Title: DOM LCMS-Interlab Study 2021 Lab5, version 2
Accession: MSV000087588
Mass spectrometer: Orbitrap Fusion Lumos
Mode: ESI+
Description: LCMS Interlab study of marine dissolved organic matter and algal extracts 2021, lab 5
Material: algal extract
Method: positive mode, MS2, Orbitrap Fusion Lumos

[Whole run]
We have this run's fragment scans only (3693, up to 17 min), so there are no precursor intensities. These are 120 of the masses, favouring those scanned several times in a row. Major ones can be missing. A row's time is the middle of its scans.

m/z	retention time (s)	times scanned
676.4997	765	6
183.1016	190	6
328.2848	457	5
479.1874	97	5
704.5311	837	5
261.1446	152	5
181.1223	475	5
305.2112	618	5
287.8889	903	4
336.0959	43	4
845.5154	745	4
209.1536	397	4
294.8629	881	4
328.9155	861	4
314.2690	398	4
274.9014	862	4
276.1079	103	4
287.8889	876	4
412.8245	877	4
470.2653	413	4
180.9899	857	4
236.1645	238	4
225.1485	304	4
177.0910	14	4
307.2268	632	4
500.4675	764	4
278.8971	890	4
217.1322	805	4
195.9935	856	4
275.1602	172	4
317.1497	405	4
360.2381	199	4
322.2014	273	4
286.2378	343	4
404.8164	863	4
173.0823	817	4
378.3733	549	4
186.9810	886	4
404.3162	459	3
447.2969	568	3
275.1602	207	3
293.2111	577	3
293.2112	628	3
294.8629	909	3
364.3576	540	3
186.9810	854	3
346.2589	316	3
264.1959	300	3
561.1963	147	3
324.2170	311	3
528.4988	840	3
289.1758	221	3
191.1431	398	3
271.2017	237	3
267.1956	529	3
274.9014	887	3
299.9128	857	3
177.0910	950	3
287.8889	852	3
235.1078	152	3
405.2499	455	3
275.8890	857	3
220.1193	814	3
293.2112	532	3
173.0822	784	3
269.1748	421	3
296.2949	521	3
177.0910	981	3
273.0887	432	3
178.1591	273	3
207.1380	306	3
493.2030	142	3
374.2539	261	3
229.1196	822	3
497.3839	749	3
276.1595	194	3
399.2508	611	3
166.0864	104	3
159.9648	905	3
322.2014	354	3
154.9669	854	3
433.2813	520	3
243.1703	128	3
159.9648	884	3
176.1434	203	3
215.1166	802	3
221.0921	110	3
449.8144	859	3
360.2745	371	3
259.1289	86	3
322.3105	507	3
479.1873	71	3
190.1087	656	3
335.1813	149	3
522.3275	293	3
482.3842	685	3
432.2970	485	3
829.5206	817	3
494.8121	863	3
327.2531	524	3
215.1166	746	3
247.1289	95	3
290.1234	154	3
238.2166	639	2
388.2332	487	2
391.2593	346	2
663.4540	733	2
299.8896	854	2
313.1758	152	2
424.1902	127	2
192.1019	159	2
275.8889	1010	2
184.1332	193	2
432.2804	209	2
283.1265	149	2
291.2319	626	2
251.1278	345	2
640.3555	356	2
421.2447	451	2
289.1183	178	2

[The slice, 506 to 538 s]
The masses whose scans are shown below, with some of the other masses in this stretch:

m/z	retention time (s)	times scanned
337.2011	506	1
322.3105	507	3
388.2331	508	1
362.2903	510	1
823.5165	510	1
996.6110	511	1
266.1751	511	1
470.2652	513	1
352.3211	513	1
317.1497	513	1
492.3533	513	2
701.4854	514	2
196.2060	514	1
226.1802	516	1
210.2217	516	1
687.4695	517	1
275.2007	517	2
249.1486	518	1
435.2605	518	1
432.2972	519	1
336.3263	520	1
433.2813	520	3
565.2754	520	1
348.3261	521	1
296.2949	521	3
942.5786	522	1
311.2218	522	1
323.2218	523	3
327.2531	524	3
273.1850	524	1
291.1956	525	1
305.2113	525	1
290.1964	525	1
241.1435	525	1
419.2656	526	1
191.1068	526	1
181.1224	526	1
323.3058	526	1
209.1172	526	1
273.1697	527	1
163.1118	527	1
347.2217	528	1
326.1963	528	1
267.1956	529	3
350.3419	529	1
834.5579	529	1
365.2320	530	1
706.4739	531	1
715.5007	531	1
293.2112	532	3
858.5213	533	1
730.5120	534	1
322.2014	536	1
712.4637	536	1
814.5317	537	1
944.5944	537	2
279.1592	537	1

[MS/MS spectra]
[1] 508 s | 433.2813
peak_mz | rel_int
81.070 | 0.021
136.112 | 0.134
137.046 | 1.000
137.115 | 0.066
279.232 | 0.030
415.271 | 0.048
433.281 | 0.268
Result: Tentative composition C23H37N4O4+.
Peak formulas, by exact mass:
- 433.281 C23H37N4O4+ (precursor)
- 137.046 C5H5N4O+
- 136.112 C9H14N+

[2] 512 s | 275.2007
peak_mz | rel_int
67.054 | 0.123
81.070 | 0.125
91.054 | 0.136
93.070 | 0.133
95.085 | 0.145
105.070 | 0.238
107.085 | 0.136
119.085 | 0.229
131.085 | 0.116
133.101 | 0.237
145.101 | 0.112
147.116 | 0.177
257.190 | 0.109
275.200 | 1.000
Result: Ion formula C18H27O2+; adduct and structure open.
Peak formulas, by exact mass:
- 275.200 C18H27O2+ (precursor)
- 257.190 C18H25O+ loss of H2O
- 147.116 C11H15+
- 145.101 C11H13+
- 133.101 C10H13+
- 131.085 C10H11+
- 119.085 C9H11+
- 107.085 C8H11+
- 105.070 C8H9+
- 95.085 C7H11+
- 93.070 C7H9+
- 91.054 C7H7+
- 81.070 C6H9+
- 67.054 C5H7+

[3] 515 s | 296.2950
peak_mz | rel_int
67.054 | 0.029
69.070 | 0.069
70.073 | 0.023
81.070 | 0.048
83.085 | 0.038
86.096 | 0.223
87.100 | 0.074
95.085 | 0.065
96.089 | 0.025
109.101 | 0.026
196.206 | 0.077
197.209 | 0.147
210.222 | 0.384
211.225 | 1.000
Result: Ion formula C19H38NO+; adduct and structure open. This scan alone may not settle the call. Some main peaks are unassigned, so the spectrum may be mixed.

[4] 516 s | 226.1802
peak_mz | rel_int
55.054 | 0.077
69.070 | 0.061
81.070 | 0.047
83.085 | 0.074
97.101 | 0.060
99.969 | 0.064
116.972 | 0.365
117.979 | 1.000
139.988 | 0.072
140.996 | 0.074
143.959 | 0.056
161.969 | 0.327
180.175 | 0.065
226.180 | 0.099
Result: Ion formula C13H24NO2+; adduct and structure open. This scan alone may not settle the call. Some main peaks are unassigned, so the spectrum may be mixed.

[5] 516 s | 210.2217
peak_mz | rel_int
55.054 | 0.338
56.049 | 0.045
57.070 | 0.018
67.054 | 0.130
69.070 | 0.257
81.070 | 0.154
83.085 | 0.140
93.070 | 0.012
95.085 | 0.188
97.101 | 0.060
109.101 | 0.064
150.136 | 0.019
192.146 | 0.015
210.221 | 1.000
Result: Ion C14H28N+, likely [M+H]+ of C14H27N; structure open.
Peak formulas, by exact mass:
- 210.221 C14H28N+ (precursor)
- 109.101 C8H13+
- 97.101 C7H13+
- 95.085 C7H11+
- 83.085 C6H11+
- 81.070 C6H9+
- 69.070 C5H9+
- 67.054 C5H7+
- 57.070 C4H9+
- 56.049 C3H6N+
- 55.054 C4H7+
Structure candidates for C14H27N [M+H]+, most likely first:
- C=CCCCCCCC=CCCCCN (in silico), p=12%
- none of these, p=88%

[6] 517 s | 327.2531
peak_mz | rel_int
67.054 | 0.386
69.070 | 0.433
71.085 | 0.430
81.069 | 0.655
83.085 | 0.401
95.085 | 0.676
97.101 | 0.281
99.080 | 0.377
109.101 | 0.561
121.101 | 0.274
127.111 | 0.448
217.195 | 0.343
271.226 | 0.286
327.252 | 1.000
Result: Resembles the [M+H]+ spectrum of MG 18:3 (m/z 353.2686); the precursor differs by -C2H2. Likely C19H34O4, observed as [M+H]+. The link is tentative.
Peak formulas, by exact mass:
- 327.252 C19H35O4+ (precursor)
- 217.195 C16H25+
- 121.101 C9H13+
- 109.101 C8H13+
- 99.080 C6H11O+
- 97.101 C7H13+
- 95.085 C7H11+
- 83.085 C6H11+
- 81.069 C6H9+
- 71.085 C5H11+
- 69.070 C5H9+
- 67.054 C5H7+

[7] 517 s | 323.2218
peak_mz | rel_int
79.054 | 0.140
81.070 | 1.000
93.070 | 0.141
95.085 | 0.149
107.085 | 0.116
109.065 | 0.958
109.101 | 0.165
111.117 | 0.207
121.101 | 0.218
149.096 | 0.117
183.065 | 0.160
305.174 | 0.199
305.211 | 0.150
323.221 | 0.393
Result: Ion formula C19H31O4+; adduct and structure open.
Peak formulas, by exact mass:
- 323.221 C19H31O4+ (precursor)
- 305.211 C19H29O3+ loss of H2O
- 183.065 C9H11O4+
- 149.096 C10H13O+
- 121.101 C9H13+
- 111.117 C8H15+
- 109.101 C8H13+
- 109.065 C7H9O+
- 107.085 C8H11+
- 95.085 C7H11+
- 93.070 C7H9+
- 81.070 C6H9+
- 79.054 C6H7+

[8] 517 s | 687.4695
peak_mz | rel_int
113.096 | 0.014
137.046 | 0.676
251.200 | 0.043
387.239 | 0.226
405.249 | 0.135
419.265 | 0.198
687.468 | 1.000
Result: Small ions: 137.046 C5H5N4O+. Candidate ion formulas, none certain: C38H63N4O7+, score 0.35. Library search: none.

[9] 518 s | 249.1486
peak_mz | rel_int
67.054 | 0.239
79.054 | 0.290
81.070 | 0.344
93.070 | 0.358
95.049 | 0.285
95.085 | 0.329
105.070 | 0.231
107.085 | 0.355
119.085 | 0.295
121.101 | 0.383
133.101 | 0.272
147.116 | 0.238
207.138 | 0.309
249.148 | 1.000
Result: Ion formula C15H21O3+; adduct and structure open.
Peak formulas, by exact mass:
- 249.148 C15H21O3+ (precursor)
- 207.138 C13H19O2+ loss of C2H2O
- 147.116 C11H15+
- 133.101 C10H13+
- 121.101 C9H13+
- 119.085 C9H11+
- 107.085 C8H11+
- 105.070 C8H9+
- 95.085 C7H11+
- 95.049 C6H7O+
- 93.070 C7H9+
- 81.070 C6H9+
- 79.054 C6H7+
- 67.054 C5H7+

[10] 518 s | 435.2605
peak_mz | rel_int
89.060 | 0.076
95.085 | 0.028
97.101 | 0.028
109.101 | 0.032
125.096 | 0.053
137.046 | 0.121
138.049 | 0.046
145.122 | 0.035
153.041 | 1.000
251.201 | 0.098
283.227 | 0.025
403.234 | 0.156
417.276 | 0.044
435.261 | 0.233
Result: Tentative composition C22H35N4O5+.
Peak formulas, by exact mass:
- 435.261 C22H35N4O5+ (precursor)
- 403.234 C21H31N4O4+ loss of CH4O
- 251.201 C16H27O2+
- 153.041 C5H5N4O2+
- 137.046 C5H5N4O+
- 125.096 C8H13O+

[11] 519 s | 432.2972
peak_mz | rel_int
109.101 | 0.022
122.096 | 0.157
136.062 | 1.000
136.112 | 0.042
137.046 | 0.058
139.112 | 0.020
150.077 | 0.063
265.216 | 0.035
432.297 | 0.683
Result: Ion C23H38N5O3+, likely [M+H]+ of C23H37N5O3; structure open. Class: Imidazopyrimidines.
Peak formulas, by exact mass:
- 432.297 C23H38N5O3+ (precursor)
- 150.077 C6H8N5+
- 137.046 C5H5N4O+
- 136.112 C9H14N+
- 136.062 C5H6N5+
- 122.096 C8H12N+
Structure candidates for C23H37N5O3 [M+H]+, most likely first:
- O=C(O)CCCCCCCCCCCCCCCCC(=O)Nc1ncnc2nc[nH]c12 (in silico), p=13%
- 9-(6-aminopurin-9-yl)-8-oxooctadecanoic acid, CCCCCCCCCC(C(=O)CCCCCCC(=O)O)n1cnc2c(N)ncnc21, p=5%
- 10-(6-aminopurin-9-yl)-8-oxooctadecanoic acid, CCCCCCCCC(CC(=O)CCCCCCC(=O)O)n1cnc2c(N)ncnc21, p=3%
- none of these, p=79%

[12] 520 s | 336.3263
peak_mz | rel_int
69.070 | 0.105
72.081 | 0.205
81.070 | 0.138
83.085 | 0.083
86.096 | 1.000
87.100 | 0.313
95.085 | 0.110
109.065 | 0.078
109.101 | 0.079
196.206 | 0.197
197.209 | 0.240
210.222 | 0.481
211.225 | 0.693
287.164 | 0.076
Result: Ion formula C22H42NO+; adduct and structure open. This scan alone may not settle the call.
Peak formulas, by exact mass:
- 210.222 C14H28N+
- 196.206 C13H26N+
- 109.101 C8H13+
- 109.065 C7H9O+
- 95.085 C7H11+
- 86.096 C5H12N+
- 83.085 C6H11+
- 81.070 C6H9+
- 72.081 C4H10N+
- 69.070 C5H9+

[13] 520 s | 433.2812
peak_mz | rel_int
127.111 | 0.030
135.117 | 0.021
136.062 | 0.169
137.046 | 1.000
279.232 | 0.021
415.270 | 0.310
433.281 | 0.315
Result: Tentative composition C23H37N4O4+.
Peak formulas, by exact mass:
- 433.281 C23H37N4O4+ (precursor)
- 415.270 C23H35N4O3+ loss of H2O
- 137.046 C5H5N4O+

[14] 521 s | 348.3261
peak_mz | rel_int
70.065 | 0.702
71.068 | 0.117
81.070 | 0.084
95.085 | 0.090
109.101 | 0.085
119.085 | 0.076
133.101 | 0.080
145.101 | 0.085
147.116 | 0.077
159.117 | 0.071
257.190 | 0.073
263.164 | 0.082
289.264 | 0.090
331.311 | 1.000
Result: Small ions: 147.116 C11H15+, 145.101 C11H13+, 133.101 C10H13+, 119.085 C9H11+, 109.101 C8H13+, 95.085 C7H11+, 81.070 C6H9+, 70.065 C4H8N+. Often a marker: 70.065 (proline immonium); isomers are possible. Formula: undetermined. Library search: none.

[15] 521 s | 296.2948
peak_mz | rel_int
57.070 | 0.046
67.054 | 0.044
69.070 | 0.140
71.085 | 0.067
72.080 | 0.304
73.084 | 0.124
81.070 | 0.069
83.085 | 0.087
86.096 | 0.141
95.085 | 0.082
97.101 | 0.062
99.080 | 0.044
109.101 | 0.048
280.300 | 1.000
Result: Ion formula C19H38NO+; adduct and structure open.

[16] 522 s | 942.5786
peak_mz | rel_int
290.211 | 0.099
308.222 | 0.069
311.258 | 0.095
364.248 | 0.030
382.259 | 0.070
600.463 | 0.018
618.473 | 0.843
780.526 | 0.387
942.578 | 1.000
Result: Tentative composition C49H84NO16+.
Peak formulas, by exact mass:
- 942.578 C49H84NO16+ (precursor)
- 780.526 C43H74NO11+
- 618.473 C37H64NO6+
- 382.259 C21H36NO5+
- 311.258 C19H35O3+
- 308.222 C18H30NO3+
- 290.211 C18H28NO2+

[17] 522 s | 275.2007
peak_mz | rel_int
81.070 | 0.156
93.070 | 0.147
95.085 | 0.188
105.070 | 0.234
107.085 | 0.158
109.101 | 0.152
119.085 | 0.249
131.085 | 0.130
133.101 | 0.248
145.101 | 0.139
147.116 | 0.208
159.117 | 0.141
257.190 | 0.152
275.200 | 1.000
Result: Ion formula C18H27O2+; adduct and structure open.
Peak formulas, by exact mass:
- 275.200 C18H27O2+ (precursor)
- 257.190 C18H25O+ loss of H2O
- 159.117 C12H15+
- 147.116 C11H15+
- 145.101 C11H13+
- 133.101 C10H13+
- 131.085 C10H11+
- 119.085 C9H11+
- 109.101 C8H13+
- 107.085 C8H11+
- 105.070 C8H9+
- 95.085 C7H11+
- 93.070 C7H9+
- 81.070 C6H9+

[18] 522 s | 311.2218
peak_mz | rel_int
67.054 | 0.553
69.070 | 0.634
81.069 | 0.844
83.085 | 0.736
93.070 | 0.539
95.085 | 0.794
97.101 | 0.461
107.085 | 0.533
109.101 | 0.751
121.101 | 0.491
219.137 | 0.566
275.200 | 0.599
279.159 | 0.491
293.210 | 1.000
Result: Ion formula C18H31O4+; adduct and structure open.
Peak formulas, by exact mass:
- 293.210 C18H29O3+ loss of H2O
- 275.200 C18H27O2+ loss of 2 H2O
- 121.101 C9H13+
- 109.101 C8H13+
- 107.085 C8H11+
- 97.101 C7H13+
- 95.085 C7H11+
- 93.070 C7H9+
- 83.085 C6H11+
- 81.069 C6H9+
- 69.070 C5H9+
- 67.054 C5H7+

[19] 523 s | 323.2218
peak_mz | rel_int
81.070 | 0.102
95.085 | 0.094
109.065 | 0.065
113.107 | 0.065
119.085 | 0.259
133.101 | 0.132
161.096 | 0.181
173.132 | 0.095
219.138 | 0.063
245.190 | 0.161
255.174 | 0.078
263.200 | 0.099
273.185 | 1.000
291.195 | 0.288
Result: Ion formula C19H31O4+; adduct and structure open.
Peak formulas, by exact mass:
- 291.195 C18H27O3+ loss of CH4O
- 273.185 C18H25O2+
- 263.200 C17H27O2+ loss of C2H4O2
- 255.174 C18H23O+
- 245.190 C17H25O+ loss of C2H6O3
- 219.138 C14H19O2+
- 173.132 C13H17+
- 161.096 C11H13O+
- 133.101 C10H13+
- 119.085 C9H11+
- 109.065 C7H9O+
- 95.085 C7H11+
- 81.070 C6H9+

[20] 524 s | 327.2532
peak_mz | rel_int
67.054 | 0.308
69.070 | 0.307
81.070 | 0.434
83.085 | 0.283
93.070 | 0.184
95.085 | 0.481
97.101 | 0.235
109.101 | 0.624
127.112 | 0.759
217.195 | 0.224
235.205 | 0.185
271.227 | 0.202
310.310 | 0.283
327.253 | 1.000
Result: Ion formula C19H35O4+; adduct and structure open.
Peak formulas, by exact mass:
- 327.253 C19H35O4+ (precursor)
- 271.227 C16H31O3+ loss of C3H4O
- 235.205 C16H27O+ loss of C3H8O3
- 217.195 C16H25+
- 127.112 C8H15O+
- 109.101 C8H13+
- 97.101 C7H13+
- 95.085 C7H11+
- 93.070 C7H9+
- 83.085 C6H11+
- 81.070 C6H9+
- 69.070 C5H9+
- 67.054 C5H7+

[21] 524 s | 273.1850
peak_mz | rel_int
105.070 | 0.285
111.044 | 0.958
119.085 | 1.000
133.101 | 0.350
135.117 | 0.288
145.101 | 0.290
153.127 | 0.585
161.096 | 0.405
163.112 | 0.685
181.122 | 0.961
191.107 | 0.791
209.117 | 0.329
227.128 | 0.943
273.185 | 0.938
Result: Ion formula C18H25O2+; adduct and structure open.
Peak formulas, by exact mass:
- 273.185 C18H25O2+ (precursor)
- 191.107 C12H15O2+ loss of C6H10
- 181.122 C11H17O2+ loss of C7H8
- 163.112 C11H15O+
- 161.096 C11H13O+
- 153.127 C10H17O+
- 145.101 C11H13+
- 135.117 C10H15+
- 133.101 C10H13+
- 119.085 C9H11+
- 111.044 C6H7O2+
- 105.070 C8H9+

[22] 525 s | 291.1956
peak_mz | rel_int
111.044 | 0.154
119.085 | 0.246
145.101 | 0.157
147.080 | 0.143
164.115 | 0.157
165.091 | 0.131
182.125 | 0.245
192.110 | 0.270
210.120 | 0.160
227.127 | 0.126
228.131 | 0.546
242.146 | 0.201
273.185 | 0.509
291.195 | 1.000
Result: Ion C18H27O3+, likely [M+H]+ of C18H26O3; structure open.
Peak formulas, by exact mass:
- 291.195 C18H27O3+ (precursor)
- 273.185 C18H25O2+ loss of H2O
- 165.091 C10H13O2+
- 147.080 C10H11O+
- 145.101 C11H13+
- 119.085 C9H11+
- 111.044 C6H7O2+

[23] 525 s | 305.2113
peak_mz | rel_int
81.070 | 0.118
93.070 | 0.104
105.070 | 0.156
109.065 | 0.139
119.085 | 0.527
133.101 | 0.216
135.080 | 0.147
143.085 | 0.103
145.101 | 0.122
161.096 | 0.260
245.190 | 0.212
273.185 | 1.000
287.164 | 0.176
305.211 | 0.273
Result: Ion formula C19H29O3+; adduct and structure open.
Peak formulas, by exact mass:
- 305.211 C19H29O3+ (precursor)
- 273.185 C18H25O2+ loss of CH4O
- 245.190 C17H25O+ loss of C2H4O2
- 161.096 C11H13O+
- 145.101 C11H13+
- 143.085 C11H11+
- 135.080 C9H11O+
- 133.101 C10H13+
- 119.085 C9H11+
- 109.065 C7H9O+
- 105.070 C8H9+
- 93.070 C7H9+
- 81.070 C6H9+
Structure candidates for C19H28O3 [M+H]+, most likely first:
- CCC=CC=C1C(=O)C=CC1CCCCCCCC(=O)OC, p=12%
- none of these, p=88%

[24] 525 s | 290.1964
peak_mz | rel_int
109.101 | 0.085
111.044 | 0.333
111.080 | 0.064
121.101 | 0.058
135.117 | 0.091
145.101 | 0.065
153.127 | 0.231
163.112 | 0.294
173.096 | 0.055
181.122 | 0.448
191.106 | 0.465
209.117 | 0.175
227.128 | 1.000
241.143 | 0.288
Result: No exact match. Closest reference: 4-Oxododecanedioic acid, O=C(O)CCCCCCCC(=O)CCC(=O)O ([M+NH4]+ 262.1649), shifted by +28.0313 (+C2H4). Formula C14H24O5, [M+NH4]+. Reads as C2H4 more (chain two carbons longer, or two methyls). The scaffold is a hypothesis.
Peak formulas, by exact mass:
- 227.128 C12H19O4+
- 209.117 C12H17O3+
- 191.106 C12H15O2+
- 181.122 C11H17O2+
- 173.096 C12H13O+
- 163.112 C11H15O+
- 153.127 C10H17O+
- 145.101 C11H13+
- 135.117 C10H15+
- 121.101 C9H13+
- 111.080 C7H11O+
- 111.044 C6H7O2+
- 109.101 C8H13+

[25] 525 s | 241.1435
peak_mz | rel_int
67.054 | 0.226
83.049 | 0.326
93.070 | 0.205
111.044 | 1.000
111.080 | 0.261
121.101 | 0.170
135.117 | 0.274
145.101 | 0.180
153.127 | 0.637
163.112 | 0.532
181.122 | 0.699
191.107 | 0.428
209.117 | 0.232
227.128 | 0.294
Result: Ion C13H21O4+, likely [M+H]+ of C13H20O4; structure open.
Peak formulas, by exact mass:
- 227.128 C12H19O4+ loss of CH2
- 209.117 C12H17O3+ loss of CH4O
- 191.107 C12H15O2+
- 181.122 C11H17O2+ loss of C2H4O2
- 163.112 C11H15O+ loss of C2H6O3
- 153.127 C10H17O+ loss of C3H4O3
- 145.101 C11H13+
- 135.117 C10H15+
- 121.101 C9H13+
- 111.080 C7H11O+
- 111.044 C6H7O2+
- 93.070 C7H9+
- 83.049 C5H7O+
- 67.054 C5H7+
Structure candidates for C13H20O4 [M+H]+, most likely first:
- methyl 7-(3-hydroxy-5-oxocyclopenten-1-yl)heptanoate, COC(=O)CCCCCCC1=CC(O)CC1=O, p=9%
- methyl 7-(2,5-dioxocyclopentyl)heptanoate, COC(=O)CCCCCCC1C(=O)CCC1=O, p=9%
- methyl 7-(2-methyl-5-oxo-2H-furan-4-yl)heptanoate, COC(=O)CCCCCCC1=CC(C)OC1=O, p=4%
- methyl 7-(4-hydroxy-5-oxocyclopenten-1-yl)heptanoate, COC(=O)CCCCCCC1=CCC(O)C1=O, p=4%
- none of these, p=74%

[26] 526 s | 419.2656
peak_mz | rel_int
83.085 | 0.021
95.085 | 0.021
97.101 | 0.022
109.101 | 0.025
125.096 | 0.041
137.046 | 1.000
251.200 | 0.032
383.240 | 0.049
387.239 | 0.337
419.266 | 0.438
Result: Ion C22H35N4O4+, likely [M+H]+ of C22H34N4O4; structure open.
Peak formulas, by exact mass:
- 419.266 C22H35N4O4+ (precursor)
- 387.239 C21H31N4O3+ loss of CH4O
- 137.046 C5H5N4O+
- 125.096 C8H13O+

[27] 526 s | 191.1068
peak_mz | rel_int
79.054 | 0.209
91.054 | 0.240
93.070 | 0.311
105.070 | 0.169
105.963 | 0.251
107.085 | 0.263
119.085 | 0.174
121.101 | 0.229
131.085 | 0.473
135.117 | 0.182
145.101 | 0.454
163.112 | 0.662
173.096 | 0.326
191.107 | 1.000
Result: Ion formula C12H15O2+; adduct and structure open. May be an in-source fragment.
Peak formulas, by exact mass:
- 191.107 C12H15O2+ (precursor)
- 173.096 C12H13O+ loss of H2O
- 163.112 C11H15O+ loss of CO
- 145.101 C11H13+ loss of CH2O2
- 135.117 C10H15+ loss of C2O2
- 131.085 C10H11+ loss of C2H4O2
- 121.101 C9H13+ loss of C3H2O2
- 119.085 C9H11+ loss of C3H4O2
- 107.085 C8H11+ loss of C4H4O2
- 105.070 C8H9+ loss of C4H6O2
- 93.070 C7H9+ loss of C5H6O2
- 91.054 C7H7+
- 79.054 C6H7+

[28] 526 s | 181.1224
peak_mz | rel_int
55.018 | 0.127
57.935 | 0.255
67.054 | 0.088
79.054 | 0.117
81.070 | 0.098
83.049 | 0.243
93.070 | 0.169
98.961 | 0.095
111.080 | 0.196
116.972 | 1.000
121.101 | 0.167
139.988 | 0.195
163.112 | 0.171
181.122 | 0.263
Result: Ion formula C11H17O2+; adduct and structure open.

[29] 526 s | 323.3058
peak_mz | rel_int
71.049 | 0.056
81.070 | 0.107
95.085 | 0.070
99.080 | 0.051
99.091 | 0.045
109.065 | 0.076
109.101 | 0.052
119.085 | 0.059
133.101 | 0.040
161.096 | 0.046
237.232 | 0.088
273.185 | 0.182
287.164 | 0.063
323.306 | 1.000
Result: Small ions: 119.085 C9H11+, 109.101 C8H13+, 109.065 C7H9O+, 99.091 C5H11N2+, 99.080 C6H11O+, 95.085 C7H11+, 81.070 C6H9+, 71.049 C4H7O+. Formula: undetermined. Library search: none.

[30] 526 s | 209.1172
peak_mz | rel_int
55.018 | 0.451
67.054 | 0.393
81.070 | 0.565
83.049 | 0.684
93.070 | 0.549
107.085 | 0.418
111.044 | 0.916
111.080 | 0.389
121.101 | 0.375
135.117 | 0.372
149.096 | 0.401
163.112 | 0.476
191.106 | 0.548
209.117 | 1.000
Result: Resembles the [M+H-H2O]+ spectrum of 5-(6-Methyl-6-hydroxyheptyl)furan-2(5H)-one (CC(C)(O)CCCCCC1C=CC(=O)O1, m/z 195.1380); the precursor differs by +O -H2. That gives C12H17O3+. The formula is firmer than the structure.
Peak formulas, by exact mass:
- 209.117 C12H17O3+ (precursor)
- 191.106 C12H15O2+ loss of H2O
- 163.112 C11H15O+ loss of CH2O2
- 149.096 C10H13O+ loss of C2H4O2
- 135.117 C10H15+ loss of C2H2O3
- 121.101 C9H13+ loss of C3H4O3
- 111.080 C7H11O+ loss of C5H6O2
- 111.044 C6H7O2+ loss of C6H10O
- 107.085 C8H11+
- 93.070 C7H9+
- 83.049 C5H7O+
- 81.070 C6H9+
- 67.054 C5H7+
- 55.018 C3H3O+

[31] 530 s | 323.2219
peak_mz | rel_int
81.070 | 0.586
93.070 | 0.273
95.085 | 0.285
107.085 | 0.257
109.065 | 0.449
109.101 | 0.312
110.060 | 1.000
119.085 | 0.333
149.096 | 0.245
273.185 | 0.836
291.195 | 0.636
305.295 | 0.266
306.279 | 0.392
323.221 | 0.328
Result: Ion formula C19H31O4+; adduct and structure open.
Peak formulas, by exact mass:
- 323.221 C19H31O4+ (precursor)
- 291.195 C18H27O3+ loss of CH4O
- 273.185 C18H25O2+
- 149.096 C10H13O+
- 119.085 C9H11+
- 109.101 C8H13+
- 109.065 C7H9O+
- 107.085 C8H11+
- 95.085 C7H11+
- 93.070 C7H9+
- 81.070 C6H9+

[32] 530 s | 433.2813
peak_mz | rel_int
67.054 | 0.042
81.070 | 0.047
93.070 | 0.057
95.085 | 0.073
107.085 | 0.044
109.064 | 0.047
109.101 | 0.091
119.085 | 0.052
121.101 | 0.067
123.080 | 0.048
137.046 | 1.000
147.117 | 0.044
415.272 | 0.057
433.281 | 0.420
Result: Tentative composition C23H37N4O4+.
Peak formulas, by exact mass:
- 433.281 C23H37N4O4+ (precursor)
- 147.117 C11H15+
- 137.046 C5H5N4O+
- 123.080 C8H11O+
- 121.101 C9H13+
- 119.085 C9H11+
- 109.101 C8H13+
- 109.064 C7H9O+
- 107.085 C8H11+
- 95.085 C7H11+
- 93.070 C7H9+
- 81.070 C6H9+
- 67.054 C5H7+

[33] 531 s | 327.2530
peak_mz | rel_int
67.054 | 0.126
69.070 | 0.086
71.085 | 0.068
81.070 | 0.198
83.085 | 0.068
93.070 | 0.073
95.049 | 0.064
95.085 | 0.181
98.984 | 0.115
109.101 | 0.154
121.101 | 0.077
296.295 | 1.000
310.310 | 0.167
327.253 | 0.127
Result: Ion C19H35O4+, likely [M+H]+ of C19H34O4; structure open.

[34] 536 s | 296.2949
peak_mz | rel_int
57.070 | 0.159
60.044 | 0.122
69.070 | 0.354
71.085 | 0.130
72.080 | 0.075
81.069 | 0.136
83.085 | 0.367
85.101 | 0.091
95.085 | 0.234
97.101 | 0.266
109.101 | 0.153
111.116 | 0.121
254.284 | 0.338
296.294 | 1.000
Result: Ion formula C19H38NO+; adduct and structure open.
Peak formulas, by exact mass:
- 296.294 C19H38NO+ (precursor)
- 254.284 C17H36N+ loss of C2H2O
- 111.116 C8H15+
- 109.101 C8H13+
- 97.101 C7H13+
- 95.085 C7H11+
- 85.101 C6H13+
- 83.085 C6H11+
- 81.069 C6H9+
- 72.080 C4H10N+
- 71.085 C5H11+
- 69.070 C5H9+
- 60.044 C2H6NO+
- 57.070 C4H9+

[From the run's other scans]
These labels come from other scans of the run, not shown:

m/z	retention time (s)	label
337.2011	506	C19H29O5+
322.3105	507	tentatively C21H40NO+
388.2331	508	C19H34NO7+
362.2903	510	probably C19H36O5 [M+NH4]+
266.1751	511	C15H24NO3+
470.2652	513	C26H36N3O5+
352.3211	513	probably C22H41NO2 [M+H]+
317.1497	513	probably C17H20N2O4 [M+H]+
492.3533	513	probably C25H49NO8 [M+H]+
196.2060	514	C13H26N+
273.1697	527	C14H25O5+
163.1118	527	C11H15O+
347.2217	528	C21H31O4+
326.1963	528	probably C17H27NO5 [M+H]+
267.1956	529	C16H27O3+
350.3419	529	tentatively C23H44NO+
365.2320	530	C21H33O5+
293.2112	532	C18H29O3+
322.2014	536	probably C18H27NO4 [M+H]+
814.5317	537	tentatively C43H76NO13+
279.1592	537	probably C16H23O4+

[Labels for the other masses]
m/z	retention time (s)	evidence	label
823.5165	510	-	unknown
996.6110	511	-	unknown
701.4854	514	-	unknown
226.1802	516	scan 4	probably C13H24NO2+ (the spectrum may be mixed)
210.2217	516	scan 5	probably C14H27N [M+H]+
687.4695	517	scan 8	unknown
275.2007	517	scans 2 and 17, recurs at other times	C18H27O2+ (perhaps background, or a peak's tail)
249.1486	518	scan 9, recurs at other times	C15H21O3+ (perhaps background, or a peak's tail)
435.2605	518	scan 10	tentatively C22H35N4O5+
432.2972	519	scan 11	probably C23H37N5O3 [M+H]+
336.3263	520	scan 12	probably C22H42NO+
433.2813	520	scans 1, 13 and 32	tentatively C23H37N4O4+
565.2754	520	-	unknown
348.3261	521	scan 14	unknown
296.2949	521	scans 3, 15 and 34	probably C19H38NO+ (the spectrum may be mixed)
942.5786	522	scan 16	tentatively C49H84NO16+
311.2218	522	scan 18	C18H31O4+
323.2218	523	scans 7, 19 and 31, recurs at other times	C19H31O4+ (perhaps background, or a peak's tail)
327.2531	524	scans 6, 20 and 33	probably C19H34O4 [M+H]+
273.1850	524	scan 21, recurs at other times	C18H25O2+ (perhaps background, or a peak's tail)
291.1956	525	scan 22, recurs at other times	probably C18H26O3 [M+H]+ (perhaps background, or a peak's tail)
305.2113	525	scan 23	C19H29O3+
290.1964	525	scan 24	probably C14H24O5 [M+NH4]+
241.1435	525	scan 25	probably C13H20O4 [M+H]+
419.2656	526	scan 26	probably C22H34N4O4 [M+H]+
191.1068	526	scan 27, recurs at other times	C12H15O2+ (perhaps background, or a peak's tail)
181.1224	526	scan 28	probably C11H17O2+
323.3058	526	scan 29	unknown
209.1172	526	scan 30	C12H17O3+
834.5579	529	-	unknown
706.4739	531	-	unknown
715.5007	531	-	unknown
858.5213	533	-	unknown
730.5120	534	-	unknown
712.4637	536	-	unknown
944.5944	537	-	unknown